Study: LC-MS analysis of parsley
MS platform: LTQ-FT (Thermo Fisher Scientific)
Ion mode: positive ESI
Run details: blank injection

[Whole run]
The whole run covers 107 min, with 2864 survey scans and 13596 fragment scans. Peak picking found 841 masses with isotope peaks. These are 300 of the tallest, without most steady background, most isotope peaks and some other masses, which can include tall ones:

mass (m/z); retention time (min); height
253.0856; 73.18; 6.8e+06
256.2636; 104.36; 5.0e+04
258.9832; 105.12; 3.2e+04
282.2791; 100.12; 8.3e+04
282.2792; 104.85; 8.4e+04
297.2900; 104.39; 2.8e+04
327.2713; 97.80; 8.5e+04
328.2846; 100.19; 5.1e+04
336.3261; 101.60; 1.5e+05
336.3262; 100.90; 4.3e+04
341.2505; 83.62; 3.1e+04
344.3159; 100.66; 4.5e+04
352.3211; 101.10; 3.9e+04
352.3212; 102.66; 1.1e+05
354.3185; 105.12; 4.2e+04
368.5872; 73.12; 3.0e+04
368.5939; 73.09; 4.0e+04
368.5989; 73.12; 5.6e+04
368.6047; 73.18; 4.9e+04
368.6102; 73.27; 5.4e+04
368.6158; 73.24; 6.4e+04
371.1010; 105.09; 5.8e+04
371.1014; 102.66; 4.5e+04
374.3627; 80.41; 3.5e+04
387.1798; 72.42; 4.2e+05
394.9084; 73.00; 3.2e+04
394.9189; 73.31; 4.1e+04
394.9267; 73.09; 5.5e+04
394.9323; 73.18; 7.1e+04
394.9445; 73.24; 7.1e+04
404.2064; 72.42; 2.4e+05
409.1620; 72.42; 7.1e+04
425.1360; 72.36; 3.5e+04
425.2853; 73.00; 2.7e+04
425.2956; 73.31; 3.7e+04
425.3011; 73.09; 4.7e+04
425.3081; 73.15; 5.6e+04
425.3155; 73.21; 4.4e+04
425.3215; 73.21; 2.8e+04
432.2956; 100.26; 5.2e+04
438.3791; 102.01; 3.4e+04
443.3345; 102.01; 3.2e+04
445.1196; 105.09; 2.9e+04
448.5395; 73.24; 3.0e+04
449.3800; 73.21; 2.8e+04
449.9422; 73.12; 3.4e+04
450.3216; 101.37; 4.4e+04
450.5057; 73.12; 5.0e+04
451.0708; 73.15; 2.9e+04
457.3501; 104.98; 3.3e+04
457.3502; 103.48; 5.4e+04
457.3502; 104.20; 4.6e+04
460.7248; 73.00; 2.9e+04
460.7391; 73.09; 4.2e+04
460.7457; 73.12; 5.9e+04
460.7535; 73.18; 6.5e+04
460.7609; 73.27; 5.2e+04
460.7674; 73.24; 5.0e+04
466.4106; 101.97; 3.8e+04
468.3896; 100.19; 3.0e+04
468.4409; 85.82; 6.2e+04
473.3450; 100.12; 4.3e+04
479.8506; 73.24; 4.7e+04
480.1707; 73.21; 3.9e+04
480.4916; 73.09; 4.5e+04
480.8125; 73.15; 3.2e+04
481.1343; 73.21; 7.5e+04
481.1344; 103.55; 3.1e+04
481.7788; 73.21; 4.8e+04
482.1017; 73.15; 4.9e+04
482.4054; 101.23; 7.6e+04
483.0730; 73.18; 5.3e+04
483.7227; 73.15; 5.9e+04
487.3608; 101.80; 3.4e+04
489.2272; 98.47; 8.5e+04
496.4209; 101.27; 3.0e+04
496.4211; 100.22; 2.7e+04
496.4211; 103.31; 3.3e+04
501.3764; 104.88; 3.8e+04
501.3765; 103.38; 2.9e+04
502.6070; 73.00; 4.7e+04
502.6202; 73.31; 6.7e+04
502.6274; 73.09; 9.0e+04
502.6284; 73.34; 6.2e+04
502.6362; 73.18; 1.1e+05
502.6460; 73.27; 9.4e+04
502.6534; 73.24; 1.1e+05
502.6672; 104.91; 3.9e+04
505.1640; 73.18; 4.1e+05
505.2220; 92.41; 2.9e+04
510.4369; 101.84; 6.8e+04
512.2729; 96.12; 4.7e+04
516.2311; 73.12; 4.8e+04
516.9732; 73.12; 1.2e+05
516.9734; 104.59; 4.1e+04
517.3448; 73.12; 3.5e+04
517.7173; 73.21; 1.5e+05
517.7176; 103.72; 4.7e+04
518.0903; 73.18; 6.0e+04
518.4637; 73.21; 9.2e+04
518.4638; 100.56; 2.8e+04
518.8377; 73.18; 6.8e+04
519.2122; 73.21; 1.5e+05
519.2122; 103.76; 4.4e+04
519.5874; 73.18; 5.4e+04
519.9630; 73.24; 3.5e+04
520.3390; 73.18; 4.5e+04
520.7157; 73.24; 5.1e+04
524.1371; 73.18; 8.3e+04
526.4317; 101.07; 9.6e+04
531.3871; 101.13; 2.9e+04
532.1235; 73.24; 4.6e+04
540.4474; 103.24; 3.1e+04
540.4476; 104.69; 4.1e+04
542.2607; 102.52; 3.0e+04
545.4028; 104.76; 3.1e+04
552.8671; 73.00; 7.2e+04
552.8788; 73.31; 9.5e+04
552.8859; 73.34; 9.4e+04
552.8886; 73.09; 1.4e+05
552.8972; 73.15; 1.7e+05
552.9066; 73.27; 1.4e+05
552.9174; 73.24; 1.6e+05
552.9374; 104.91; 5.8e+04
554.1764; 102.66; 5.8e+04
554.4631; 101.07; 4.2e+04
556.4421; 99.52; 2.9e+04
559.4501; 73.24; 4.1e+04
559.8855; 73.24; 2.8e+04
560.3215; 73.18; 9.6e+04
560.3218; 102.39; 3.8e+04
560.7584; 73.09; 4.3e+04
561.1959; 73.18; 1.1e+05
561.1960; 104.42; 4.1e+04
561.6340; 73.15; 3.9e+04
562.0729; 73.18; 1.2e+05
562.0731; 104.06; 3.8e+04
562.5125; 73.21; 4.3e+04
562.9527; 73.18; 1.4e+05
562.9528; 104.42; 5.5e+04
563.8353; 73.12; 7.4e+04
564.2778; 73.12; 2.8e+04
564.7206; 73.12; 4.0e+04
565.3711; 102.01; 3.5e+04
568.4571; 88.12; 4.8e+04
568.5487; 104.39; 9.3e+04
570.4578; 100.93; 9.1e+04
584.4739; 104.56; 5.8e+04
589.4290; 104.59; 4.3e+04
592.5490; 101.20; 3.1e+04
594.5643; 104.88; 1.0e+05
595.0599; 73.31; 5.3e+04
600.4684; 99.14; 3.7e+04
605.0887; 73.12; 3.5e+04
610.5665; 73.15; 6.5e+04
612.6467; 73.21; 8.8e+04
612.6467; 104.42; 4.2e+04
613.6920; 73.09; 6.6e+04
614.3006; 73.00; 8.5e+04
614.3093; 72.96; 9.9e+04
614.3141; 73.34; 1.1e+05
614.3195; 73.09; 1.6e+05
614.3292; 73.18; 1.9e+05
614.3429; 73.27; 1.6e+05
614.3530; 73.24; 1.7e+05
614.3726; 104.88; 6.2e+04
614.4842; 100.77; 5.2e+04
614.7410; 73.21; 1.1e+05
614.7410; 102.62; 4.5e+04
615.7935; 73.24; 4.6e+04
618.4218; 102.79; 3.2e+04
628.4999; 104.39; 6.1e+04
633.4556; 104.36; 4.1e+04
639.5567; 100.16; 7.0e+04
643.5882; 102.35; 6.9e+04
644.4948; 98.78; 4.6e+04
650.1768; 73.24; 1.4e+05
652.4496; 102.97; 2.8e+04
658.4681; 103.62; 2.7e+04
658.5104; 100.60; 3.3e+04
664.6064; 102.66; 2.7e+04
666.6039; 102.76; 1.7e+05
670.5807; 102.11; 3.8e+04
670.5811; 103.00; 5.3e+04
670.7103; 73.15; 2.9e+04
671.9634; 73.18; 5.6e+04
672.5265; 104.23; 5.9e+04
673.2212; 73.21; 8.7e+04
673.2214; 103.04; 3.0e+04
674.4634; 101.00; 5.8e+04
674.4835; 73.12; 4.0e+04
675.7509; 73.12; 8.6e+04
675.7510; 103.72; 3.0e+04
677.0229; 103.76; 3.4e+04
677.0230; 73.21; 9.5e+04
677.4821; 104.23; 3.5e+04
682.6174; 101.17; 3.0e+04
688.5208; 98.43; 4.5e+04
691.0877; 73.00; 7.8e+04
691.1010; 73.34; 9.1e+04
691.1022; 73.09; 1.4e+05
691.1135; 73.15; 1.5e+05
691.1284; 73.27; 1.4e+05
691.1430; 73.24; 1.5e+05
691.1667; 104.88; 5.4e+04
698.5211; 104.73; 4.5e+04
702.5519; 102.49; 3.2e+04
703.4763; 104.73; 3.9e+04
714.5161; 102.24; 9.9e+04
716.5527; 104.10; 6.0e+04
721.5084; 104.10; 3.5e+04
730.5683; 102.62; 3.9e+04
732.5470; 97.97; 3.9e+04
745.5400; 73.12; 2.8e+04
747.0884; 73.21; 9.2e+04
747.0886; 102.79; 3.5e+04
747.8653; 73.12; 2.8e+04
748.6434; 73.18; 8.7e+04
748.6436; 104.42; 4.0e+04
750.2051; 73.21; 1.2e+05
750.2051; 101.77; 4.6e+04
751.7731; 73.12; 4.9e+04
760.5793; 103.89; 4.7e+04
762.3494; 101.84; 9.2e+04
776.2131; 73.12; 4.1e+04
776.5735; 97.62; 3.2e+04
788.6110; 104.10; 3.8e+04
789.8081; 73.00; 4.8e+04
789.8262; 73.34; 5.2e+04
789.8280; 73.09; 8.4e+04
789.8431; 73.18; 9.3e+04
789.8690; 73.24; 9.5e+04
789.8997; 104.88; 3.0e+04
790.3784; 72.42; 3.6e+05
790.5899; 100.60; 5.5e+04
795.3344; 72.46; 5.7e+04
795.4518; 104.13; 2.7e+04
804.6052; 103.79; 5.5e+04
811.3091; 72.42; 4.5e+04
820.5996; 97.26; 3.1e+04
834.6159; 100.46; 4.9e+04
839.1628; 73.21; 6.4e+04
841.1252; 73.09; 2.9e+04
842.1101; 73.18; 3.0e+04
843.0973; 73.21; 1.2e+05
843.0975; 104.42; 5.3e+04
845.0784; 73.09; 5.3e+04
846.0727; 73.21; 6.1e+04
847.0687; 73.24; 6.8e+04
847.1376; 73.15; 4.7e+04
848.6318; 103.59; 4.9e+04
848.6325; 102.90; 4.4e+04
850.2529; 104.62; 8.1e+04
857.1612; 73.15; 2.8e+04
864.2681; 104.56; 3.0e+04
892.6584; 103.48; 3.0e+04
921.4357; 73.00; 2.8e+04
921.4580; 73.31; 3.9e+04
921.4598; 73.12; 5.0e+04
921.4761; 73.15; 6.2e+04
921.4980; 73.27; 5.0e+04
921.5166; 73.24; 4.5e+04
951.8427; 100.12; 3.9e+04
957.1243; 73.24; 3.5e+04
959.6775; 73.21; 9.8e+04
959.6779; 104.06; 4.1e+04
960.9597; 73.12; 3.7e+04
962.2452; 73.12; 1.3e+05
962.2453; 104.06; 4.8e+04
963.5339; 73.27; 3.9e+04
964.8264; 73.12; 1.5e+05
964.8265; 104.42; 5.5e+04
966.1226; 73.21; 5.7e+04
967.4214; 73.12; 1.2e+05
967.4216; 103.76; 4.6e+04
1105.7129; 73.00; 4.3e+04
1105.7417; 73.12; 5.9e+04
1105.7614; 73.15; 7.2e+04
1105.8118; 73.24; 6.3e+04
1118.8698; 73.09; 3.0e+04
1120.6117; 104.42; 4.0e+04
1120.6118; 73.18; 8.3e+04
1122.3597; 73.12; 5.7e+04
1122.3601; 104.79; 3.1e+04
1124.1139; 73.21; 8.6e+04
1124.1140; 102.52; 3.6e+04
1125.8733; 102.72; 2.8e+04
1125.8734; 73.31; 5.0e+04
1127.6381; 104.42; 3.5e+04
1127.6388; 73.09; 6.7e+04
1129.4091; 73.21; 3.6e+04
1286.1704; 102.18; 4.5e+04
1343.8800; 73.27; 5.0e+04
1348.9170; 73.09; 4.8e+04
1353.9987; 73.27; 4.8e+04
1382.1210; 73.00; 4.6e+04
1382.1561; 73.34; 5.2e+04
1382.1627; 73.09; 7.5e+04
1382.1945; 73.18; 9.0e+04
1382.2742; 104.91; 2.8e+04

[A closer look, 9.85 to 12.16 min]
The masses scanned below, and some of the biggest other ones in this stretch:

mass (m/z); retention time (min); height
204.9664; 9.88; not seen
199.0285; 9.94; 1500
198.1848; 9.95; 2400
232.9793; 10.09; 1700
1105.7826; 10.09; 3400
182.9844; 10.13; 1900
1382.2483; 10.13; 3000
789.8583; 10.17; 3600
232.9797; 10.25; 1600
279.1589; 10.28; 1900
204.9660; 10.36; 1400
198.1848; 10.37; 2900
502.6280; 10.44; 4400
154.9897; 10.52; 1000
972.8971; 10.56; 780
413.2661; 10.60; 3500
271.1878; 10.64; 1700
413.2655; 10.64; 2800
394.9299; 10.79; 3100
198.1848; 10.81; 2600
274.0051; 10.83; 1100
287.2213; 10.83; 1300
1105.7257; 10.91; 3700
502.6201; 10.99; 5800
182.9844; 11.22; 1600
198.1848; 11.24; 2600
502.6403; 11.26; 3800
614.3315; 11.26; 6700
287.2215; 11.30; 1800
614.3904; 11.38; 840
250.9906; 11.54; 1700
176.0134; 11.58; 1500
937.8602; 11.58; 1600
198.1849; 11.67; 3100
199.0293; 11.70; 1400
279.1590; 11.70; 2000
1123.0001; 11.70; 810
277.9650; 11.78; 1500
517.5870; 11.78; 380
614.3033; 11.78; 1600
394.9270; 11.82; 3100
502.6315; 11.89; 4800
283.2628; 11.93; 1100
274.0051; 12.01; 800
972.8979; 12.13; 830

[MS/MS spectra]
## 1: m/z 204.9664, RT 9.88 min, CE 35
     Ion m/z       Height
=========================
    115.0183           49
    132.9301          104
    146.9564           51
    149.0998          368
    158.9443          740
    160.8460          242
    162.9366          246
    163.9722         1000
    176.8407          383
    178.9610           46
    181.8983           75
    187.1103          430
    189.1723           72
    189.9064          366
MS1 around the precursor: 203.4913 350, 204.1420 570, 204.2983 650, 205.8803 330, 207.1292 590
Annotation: Reads as inorganic or metal-containing ion. (p = 0.65)

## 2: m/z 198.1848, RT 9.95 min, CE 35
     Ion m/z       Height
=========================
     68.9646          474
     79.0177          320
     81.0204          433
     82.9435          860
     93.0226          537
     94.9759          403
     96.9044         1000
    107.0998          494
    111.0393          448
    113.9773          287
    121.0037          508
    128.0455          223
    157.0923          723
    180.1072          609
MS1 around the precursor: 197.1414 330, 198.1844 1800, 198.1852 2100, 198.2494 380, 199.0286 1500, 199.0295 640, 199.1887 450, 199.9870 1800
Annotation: Tentative composition C12H24NO+. Some main peaks are unassigned, so the spectrum may be mixed. The spectrum may be mixed.

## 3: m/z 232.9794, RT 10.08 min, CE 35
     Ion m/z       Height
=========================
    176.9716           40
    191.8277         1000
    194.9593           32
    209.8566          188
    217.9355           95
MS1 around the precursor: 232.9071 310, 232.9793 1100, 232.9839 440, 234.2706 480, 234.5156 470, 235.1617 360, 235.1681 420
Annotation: Reads as inorganic or metal-containing ion. A better scan would help confirm this. (p = 0.78)

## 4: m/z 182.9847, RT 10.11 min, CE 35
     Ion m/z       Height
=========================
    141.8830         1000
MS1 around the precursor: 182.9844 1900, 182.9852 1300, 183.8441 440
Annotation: Reads as inorganic or metal-containing ion. (p = 0.65)

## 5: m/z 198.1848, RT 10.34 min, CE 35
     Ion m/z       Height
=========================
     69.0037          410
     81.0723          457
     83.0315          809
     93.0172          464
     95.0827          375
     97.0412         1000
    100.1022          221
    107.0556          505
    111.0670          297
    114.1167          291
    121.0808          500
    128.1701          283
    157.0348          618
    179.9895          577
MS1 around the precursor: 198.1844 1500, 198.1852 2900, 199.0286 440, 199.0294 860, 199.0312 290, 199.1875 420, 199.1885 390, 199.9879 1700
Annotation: Tentative composition C12H24NO+. A better scan would help confirm this. Some main peaks are unassigned, so the spectrum may be mixed.

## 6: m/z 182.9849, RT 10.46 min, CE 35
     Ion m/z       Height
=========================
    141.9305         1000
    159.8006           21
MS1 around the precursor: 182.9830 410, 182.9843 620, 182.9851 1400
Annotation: Reads as inorganic or metal-containing ion. (p = 0.80)

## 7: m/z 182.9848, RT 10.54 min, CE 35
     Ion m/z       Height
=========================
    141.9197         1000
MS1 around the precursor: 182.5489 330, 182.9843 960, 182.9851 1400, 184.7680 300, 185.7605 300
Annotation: Reads as inorganic or metal-containing ion. A better scan would help confirm this. (p = 0.78)

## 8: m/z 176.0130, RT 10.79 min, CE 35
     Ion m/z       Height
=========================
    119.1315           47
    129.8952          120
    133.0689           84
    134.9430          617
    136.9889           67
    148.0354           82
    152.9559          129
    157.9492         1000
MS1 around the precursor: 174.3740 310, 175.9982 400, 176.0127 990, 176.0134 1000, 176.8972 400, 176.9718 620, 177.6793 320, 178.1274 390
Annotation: Reads as inorganic or metal-containing ion. (p = 0.65) The spectrum may be mixed.

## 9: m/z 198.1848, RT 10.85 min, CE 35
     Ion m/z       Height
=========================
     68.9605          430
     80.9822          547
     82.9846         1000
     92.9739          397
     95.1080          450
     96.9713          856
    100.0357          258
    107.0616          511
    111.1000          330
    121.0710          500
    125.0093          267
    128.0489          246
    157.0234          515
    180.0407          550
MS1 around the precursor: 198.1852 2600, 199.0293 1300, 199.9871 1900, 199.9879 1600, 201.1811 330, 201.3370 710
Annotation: Unknown.

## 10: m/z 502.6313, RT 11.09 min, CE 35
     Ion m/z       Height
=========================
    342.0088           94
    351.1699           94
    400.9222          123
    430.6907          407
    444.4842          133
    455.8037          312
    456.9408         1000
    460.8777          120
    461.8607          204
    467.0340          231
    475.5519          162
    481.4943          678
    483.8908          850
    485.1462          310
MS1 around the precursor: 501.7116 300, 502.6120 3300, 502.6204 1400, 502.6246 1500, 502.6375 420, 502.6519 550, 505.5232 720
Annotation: Reads as inorganic or metal-containing ion. (p = 0.65)

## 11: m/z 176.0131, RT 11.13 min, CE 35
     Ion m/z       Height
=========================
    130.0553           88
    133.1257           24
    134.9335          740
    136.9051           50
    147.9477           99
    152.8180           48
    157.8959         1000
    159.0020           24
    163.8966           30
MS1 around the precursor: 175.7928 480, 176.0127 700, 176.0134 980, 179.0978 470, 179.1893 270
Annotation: Reads as inorganic or metal-containing ion. (p = 0.65) The spectrum may be mixed.

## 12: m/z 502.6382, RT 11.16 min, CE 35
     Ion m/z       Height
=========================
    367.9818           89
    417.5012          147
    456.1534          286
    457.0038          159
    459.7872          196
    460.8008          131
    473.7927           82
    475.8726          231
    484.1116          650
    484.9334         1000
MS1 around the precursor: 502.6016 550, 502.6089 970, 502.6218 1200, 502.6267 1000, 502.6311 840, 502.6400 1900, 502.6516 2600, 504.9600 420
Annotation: Reads as inorganic or metal-containing ion. (p = 0.65) The spectrum may be mixed.

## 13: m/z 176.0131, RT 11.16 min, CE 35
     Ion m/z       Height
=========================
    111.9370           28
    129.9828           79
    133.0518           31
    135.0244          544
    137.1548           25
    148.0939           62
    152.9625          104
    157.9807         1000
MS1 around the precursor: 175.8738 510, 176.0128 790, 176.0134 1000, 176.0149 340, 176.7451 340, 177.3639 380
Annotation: Reads as inorganic or metal-containing ion. (p = 0.80) The spectrum may be mixed.

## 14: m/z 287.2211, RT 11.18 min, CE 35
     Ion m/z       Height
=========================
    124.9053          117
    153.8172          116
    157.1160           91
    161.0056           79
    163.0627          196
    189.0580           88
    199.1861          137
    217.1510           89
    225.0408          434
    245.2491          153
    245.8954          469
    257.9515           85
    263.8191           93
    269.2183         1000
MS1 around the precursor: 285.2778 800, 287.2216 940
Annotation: Tentative composition C16H31O4+. A better scan would help confirm this. Some main peaks are unassigned, so the spectrum may be mixed.

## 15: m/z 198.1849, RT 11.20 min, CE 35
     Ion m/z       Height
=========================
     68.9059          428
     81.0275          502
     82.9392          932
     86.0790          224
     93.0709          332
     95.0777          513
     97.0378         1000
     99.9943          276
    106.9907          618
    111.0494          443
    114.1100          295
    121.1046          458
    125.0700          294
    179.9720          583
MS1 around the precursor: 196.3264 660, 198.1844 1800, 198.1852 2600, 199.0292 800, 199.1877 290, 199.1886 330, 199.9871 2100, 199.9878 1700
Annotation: Tentative composition C12H24NO+. Some main peaks are unassigned, so the spectrum may be mixed.

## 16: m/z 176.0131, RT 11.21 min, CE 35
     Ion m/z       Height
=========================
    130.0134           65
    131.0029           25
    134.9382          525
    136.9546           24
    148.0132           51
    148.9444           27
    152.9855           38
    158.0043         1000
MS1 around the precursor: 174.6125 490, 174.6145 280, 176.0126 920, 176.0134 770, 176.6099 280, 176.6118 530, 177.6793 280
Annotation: Reads as inorganic or metal-containing ion. A better scan would help confirm this. (p = 0.78) The spectrum may be mixed.

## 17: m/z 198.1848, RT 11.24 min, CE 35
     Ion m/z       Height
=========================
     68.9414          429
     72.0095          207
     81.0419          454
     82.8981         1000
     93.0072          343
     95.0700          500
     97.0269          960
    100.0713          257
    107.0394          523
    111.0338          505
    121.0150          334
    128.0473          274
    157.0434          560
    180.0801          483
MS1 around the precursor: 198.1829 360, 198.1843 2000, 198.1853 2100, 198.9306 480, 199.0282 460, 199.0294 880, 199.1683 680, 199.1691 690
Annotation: Tentative composition C12H24NO+. A better scan would help confirm this. Some main peaks are unassigned, so the spectrum may be mixed. The spectrum may be mixed.

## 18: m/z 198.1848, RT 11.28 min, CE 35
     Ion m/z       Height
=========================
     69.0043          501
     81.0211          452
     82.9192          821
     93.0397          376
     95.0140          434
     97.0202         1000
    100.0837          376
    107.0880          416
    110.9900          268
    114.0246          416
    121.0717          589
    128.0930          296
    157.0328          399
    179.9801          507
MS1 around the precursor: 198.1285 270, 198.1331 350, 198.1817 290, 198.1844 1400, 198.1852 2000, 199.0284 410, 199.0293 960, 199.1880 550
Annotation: Tentative composition C12H24NO+. Some main peaks are unassigned, so the spectrum may be mixed. The spectrum may be mixed.

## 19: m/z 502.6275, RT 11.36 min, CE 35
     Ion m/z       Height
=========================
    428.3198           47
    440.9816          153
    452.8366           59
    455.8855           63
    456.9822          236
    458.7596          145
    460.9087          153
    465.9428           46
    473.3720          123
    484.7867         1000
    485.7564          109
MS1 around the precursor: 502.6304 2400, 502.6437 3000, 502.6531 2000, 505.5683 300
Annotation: Reads as inorganic or metal-containing ion. (p = 0.65) The spectrum may be mixed.

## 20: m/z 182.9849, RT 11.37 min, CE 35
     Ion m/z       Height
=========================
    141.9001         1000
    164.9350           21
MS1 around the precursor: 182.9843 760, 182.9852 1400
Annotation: Reads as inorganic or metal-containing ion. A better scan would help confirm this. (p = 0.78)

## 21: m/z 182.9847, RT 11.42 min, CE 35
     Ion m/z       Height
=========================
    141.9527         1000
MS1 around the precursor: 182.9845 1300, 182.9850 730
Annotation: Reads as inorganic or metal-containing ion. A better scan would help confirm this. (p = 0.78)

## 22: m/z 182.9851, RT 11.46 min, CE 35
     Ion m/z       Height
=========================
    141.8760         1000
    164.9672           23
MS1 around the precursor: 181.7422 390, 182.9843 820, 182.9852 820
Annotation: Reads as inorganic or metal-containing ion. A better scan would help confirm this. (p = 0.78)

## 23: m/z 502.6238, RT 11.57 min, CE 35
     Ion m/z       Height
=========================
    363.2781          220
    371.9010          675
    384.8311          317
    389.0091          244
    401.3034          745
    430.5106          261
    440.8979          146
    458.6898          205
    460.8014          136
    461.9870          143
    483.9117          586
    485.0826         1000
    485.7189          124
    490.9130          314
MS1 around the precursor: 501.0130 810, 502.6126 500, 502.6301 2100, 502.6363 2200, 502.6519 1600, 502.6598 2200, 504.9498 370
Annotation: Reads as inorganic or metal-containing ion. (p = 0.65)

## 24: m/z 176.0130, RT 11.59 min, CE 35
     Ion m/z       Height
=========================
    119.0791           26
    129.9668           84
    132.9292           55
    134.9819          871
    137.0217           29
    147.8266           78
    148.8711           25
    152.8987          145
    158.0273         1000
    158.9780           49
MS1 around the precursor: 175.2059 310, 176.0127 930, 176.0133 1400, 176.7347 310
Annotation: Reads as inorganic or metal-containing ion. (p = 0.65)

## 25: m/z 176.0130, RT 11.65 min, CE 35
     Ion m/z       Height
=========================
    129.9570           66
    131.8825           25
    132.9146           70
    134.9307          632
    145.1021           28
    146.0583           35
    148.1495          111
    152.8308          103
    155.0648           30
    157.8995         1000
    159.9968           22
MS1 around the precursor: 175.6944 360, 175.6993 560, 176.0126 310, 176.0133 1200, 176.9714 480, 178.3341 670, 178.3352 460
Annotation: Reads as inorganic or metal-containing ion. (p = 0.65) The spectrum may be mixed.

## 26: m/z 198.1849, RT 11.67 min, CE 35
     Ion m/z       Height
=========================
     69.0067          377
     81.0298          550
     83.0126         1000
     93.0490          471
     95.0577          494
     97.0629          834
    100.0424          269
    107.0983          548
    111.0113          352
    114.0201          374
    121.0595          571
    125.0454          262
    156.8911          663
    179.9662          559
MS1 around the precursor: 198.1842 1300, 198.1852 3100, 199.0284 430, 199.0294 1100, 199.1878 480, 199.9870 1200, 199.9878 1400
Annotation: Tentative composition C12H24NO+. Some main peaks are unassigned, so the spectrum may be mixed.

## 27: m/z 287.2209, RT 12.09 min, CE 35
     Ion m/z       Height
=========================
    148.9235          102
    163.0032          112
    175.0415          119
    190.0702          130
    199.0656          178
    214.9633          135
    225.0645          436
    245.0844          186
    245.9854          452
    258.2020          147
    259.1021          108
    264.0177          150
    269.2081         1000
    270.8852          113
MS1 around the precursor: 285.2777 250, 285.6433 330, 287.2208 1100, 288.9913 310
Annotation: Tentative composition C16H31O4+. Some main peaks are unassigned, so the spectrum may be mixed.

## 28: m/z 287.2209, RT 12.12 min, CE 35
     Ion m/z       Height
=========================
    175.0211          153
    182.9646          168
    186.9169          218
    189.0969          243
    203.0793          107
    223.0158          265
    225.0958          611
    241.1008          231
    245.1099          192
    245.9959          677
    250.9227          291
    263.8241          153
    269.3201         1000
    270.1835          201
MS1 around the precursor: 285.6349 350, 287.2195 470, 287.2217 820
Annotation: Tentative composition C16H31O4+. A better scan would help confirm this. Some main peaks are unassigned, so the spectrum may be mixed.

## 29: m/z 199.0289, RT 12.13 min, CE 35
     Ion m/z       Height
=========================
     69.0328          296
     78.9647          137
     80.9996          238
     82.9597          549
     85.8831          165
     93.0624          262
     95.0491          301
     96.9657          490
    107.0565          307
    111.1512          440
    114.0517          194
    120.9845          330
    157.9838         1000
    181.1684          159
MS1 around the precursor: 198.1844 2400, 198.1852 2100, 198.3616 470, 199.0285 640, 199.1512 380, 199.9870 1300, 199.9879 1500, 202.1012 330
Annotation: No annotation. The spectrum may be mixed.

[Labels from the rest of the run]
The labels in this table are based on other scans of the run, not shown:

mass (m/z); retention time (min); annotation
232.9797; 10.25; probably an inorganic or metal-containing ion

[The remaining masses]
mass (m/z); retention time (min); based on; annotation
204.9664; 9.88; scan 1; probably an inorganic or metal-containing ion (not in the survey scan, so doubtful)
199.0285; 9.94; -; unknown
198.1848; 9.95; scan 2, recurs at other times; tentatively C12H24NO+ (the spectrum may be mixed) (perhaps background, or a peak's tail)
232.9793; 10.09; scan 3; probably an inorganic or metal-containing ion
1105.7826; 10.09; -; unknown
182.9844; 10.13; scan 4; probably an inorganic or metal-containing ion
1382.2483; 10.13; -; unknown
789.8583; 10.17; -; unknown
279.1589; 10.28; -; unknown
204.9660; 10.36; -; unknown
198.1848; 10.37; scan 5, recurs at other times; tentatively C12H24NO+ (the spectrum may be mixed) (perhaps background, or a peak's tail)
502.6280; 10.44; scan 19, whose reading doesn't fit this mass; unknown
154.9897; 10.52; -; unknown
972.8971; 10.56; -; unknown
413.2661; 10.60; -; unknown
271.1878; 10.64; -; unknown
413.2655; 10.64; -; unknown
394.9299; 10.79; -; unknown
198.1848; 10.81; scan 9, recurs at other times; unknown (perhaps background, or a peak's tail)
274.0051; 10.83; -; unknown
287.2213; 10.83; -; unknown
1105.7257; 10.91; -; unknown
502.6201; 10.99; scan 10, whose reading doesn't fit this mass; unknown
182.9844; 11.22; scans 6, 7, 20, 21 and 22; probably an inorganic or metal-containing ion
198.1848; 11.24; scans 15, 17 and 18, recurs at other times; tentatively C12H24NO+ (the spectrum may be mixed) (perhaps background, or a peak's tail)
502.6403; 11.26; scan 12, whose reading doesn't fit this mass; unknown
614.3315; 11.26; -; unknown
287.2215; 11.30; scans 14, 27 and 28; tentatively C16H31O4+ (the spectrum may be mixed)
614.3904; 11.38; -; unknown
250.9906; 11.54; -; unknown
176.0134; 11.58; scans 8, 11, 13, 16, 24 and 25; probably an inorganic or metal-containing ion
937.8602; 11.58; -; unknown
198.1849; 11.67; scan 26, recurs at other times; tentatively C12H24NO+ (the spectrum may be mixed) (perhaps background, or a peak's tail)
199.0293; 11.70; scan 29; unknown
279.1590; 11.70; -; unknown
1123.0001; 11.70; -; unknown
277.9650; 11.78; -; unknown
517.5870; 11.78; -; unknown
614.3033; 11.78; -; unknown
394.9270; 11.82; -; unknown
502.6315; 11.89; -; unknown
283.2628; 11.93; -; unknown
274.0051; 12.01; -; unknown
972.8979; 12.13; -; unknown